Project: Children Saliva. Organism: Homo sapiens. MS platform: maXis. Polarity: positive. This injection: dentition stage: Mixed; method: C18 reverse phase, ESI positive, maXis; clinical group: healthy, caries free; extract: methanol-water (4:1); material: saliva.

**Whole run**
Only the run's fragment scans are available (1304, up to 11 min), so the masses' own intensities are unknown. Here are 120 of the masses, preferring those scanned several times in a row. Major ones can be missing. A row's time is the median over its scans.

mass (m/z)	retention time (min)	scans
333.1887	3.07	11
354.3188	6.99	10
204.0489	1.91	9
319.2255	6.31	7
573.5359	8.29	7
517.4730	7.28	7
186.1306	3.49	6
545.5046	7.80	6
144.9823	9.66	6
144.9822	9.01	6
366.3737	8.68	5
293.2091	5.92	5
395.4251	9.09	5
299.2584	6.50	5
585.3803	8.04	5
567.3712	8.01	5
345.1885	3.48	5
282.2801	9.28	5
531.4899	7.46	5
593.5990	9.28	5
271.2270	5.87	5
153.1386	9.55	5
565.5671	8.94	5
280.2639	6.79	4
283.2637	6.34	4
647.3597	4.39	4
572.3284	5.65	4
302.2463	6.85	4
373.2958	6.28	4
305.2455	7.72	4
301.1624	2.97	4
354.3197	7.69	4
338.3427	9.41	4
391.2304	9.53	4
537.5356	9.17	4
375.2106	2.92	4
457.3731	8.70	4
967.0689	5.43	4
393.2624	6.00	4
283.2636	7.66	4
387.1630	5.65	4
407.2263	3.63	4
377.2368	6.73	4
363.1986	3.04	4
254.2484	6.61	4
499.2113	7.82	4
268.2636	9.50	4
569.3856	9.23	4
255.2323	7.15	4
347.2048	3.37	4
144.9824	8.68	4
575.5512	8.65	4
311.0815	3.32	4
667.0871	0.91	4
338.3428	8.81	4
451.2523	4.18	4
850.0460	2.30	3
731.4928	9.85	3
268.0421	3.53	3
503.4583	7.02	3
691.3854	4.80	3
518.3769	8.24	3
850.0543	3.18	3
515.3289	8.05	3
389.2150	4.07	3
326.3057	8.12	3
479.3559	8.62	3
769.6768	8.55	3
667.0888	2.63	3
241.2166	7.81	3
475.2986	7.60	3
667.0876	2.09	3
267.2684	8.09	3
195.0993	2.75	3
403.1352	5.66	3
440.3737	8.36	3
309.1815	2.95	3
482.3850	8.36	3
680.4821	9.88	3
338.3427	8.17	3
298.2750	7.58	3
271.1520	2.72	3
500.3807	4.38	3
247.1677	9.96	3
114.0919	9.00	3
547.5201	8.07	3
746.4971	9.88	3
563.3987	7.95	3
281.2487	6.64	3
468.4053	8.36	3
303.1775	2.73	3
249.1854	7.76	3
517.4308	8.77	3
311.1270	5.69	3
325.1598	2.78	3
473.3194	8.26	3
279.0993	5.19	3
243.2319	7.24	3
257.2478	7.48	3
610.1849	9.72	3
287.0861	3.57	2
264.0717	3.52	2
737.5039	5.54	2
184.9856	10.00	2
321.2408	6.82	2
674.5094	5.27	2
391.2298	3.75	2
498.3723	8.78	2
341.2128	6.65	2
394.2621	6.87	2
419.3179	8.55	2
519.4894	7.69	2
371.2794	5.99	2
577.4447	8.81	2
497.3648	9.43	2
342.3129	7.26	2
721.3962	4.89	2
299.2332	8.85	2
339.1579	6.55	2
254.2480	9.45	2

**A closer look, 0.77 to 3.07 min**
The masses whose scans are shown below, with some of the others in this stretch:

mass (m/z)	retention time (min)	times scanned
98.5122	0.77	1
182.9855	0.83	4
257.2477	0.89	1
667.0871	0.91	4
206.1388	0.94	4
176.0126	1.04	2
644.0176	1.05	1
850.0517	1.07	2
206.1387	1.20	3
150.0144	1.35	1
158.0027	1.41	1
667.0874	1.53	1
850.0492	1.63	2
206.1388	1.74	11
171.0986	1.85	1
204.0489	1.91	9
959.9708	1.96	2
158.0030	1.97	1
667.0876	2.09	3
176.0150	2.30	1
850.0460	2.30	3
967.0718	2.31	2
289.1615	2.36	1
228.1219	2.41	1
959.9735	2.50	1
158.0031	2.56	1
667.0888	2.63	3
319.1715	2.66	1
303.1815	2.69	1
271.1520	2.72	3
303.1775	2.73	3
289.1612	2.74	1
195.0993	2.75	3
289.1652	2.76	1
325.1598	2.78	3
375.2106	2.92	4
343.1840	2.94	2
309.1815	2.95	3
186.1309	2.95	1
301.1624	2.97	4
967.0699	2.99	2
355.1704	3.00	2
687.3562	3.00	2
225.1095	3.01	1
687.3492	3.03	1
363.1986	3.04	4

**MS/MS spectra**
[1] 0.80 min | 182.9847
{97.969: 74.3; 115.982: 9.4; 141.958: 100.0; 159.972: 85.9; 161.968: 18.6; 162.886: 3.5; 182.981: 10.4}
Likely inorganic or metal-containing ion.

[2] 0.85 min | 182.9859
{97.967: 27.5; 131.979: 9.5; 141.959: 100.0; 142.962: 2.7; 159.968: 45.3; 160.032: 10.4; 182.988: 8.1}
Likely inorganic or metal-containing ion.

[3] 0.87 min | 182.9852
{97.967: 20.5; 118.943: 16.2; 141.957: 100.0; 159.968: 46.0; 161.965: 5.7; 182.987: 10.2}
Probably not a sample metabolite as such: iron adduct ion, FeC5H7N2O2+.

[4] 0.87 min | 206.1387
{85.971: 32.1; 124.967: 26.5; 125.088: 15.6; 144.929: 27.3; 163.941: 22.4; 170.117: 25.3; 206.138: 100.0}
Losses from the precursor: 2 H2O to 170.117. Ion formula C9H20NO4+; adduct and structure open. This scan alone may not settle the call.

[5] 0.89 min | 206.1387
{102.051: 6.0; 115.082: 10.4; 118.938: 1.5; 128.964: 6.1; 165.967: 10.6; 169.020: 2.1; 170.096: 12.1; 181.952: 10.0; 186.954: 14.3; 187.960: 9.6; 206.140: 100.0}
Ion formula C9H20NO4+; adduct and structure open. This scan alone may not settle the call.

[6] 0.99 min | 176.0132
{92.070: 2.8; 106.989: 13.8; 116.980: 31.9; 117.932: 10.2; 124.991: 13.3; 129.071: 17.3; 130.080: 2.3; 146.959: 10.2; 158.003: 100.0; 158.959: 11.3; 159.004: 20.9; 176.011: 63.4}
Likely inorganic or metal-containing ion. This scan alone may not settle the call.

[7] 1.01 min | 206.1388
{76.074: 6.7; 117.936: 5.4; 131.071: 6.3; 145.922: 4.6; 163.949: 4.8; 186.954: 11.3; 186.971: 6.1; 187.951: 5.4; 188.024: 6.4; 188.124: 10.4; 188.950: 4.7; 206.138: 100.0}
Best ion formula, uncertain: C9H20NO4+.

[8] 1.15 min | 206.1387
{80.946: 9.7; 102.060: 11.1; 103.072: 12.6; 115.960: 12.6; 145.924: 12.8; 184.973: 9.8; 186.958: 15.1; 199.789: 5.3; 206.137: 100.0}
Ion formula C9H20NO4+; adduct and structure open. This scan alone may not settle the call.

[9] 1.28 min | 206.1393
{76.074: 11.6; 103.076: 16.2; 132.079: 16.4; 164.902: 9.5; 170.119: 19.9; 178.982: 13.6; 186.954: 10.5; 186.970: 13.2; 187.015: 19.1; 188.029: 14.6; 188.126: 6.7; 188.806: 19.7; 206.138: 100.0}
Best ion formula, uncertain: C9H20NO4+.

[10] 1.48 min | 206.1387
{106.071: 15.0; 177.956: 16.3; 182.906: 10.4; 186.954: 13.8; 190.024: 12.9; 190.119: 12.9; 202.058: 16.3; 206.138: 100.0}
Best ion formula, uncertain: C9H20NO4+. This scan alone may not settle the call.

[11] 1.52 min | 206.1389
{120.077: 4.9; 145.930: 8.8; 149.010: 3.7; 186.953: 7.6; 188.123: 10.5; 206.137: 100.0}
Ion formula C9H20NO4+; adduct and structure open. This scan alone may not settle the call.

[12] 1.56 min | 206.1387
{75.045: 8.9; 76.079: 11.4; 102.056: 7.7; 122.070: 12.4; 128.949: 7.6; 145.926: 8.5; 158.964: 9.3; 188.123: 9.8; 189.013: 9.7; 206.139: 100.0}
Peaks explained: 102.056 C4H8NO2+, 75.045 C3H7O2+. Best ion formula, uncertain: C9H20NO4+.

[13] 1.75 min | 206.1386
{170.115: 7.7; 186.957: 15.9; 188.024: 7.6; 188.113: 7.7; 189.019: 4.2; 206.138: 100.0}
Best ion formula, uncertain: C9H20NO4+. This scan alone may not settle the call.

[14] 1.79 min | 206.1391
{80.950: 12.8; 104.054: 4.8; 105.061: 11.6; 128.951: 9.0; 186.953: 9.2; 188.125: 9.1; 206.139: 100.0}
Best ion formula, uncertain: C9H20NO4+. This scan alone may not settle the call.

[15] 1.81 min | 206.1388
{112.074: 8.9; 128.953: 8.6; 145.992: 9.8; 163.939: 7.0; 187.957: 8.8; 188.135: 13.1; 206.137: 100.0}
Ion formula C9H20NO4+; adduct and structure open. This scan alone may not settle the call.

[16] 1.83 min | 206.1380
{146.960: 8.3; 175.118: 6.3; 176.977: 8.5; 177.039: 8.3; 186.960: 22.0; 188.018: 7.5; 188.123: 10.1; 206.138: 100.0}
Best ion formula, uncertain: C9H20NO4+. This scan alone may not settle the call.

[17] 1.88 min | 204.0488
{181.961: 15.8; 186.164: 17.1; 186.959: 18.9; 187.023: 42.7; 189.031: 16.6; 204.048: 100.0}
Losses from the precursor: NH3 to 187.023. Best ion formula, uncertain: C8H11FNO2S+. This scan alone may not settle the call.

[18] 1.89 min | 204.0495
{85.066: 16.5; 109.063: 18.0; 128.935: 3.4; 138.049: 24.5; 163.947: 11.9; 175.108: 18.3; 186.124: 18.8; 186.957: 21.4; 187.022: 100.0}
Losses from the precursor: NH3 to 187.022. Best ion formula, uncertain: C8H11FNO2S+.

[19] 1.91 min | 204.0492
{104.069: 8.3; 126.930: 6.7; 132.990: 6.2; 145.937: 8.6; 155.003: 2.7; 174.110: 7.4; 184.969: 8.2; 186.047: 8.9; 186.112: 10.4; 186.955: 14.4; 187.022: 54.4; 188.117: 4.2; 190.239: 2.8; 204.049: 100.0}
Losses from the precursor: NH3 to 187.022. Ion formula C8H11FNO2S+; adduct and structure open. This scan alone may not settle the call.

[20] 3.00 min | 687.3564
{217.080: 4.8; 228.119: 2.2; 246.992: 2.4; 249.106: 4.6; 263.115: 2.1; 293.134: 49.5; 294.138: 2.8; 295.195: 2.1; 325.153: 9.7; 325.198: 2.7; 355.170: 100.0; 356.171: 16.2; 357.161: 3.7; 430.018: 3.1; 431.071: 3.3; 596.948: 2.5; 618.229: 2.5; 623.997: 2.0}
[2M+Na]+ of C12H24N6O5; a weak lead is COCN(COC)c1nc(NCO)nc(N(COC)COC)n1 or something close to it. Another ion of the same compound would help confirm this.

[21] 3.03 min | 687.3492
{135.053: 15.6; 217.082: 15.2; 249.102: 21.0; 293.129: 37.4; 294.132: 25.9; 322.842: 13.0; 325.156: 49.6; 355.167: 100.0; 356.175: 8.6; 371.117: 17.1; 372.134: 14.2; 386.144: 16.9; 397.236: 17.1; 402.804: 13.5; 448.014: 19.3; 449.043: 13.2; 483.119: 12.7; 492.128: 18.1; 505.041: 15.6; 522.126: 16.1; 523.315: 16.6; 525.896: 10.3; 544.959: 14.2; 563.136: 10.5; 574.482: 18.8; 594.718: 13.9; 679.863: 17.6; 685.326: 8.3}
C24H48N12NaO10+; most likely C12H24N6O5 as [2M+Na]+. No structure assigned. Another ion of the same compound would help confirm this.

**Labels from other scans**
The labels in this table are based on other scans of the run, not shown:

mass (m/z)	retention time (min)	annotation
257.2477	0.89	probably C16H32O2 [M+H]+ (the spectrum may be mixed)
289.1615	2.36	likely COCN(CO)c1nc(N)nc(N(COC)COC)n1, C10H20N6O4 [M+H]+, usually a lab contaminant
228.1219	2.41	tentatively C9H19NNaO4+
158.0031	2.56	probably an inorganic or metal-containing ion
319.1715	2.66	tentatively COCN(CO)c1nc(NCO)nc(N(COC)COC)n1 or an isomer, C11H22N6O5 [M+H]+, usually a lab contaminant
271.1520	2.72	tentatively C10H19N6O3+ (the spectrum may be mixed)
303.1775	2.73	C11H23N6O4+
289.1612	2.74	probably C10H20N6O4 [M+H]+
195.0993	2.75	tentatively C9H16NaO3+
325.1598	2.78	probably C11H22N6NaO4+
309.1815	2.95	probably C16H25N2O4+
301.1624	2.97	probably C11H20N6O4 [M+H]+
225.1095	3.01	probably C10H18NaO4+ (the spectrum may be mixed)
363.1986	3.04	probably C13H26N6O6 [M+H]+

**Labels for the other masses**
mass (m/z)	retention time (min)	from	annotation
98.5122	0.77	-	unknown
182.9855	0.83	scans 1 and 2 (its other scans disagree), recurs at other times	probably an inorganic or metal-containing ion (perhaps background, or a peak's tail)
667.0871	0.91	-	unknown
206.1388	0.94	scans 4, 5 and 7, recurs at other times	probably C9H20NO4+ (perhaps background, or a peak's tail)
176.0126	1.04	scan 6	probably an inorganic or metal-containing ion
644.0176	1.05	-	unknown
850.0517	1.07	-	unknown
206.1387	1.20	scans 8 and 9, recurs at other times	probably C9H20NO4+ (perhaps background, or a peak's tail)
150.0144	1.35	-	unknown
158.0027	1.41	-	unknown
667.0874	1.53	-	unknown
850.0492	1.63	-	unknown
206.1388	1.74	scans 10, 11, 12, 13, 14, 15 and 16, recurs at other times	tentatively C9H20NO4+ (perhaps background, or a peak's tail)
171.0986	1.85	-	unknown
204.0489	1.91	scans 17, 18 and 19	tentatively C8H11FNO2S+
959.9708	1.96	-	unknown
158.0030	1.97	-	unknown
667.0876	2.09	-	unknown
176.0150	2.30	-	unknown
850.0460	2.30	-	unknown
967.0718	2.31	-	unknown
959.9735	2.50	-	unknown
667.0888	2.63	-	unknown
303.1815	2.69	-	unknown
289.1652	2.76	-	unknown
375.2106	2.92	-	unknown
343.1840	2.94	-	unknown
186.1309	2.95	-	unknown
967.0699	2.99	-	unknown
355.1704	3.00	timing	probably [M+Na]+ of the molecule that gives 687.3562 (tentatively COCN(COC)c1nc(NCO)nc(N(COC)COC)n1 or an isomer), usually a lab contaminant
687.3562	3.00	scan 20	tentatively COCN(COC)c1nc(NCO)nc(N(COC)COC)n1 or an isomer, C12H24N6O5 [2M+Na]+, usually a lab contaminant
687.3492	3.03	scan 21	probably C12H24N6O5 [2M+Na]+

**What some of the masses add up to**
- At 3.00 min, 2 masses probably come from one molecule, tentatively COCN(COC)c1nc(NCO)nc(N(COC)COC)n1 or an isomer (C12H24N6O5), usually a lab contaminant: 687.3562 [2M+Na]+ and 355.1704 [M+Na]+.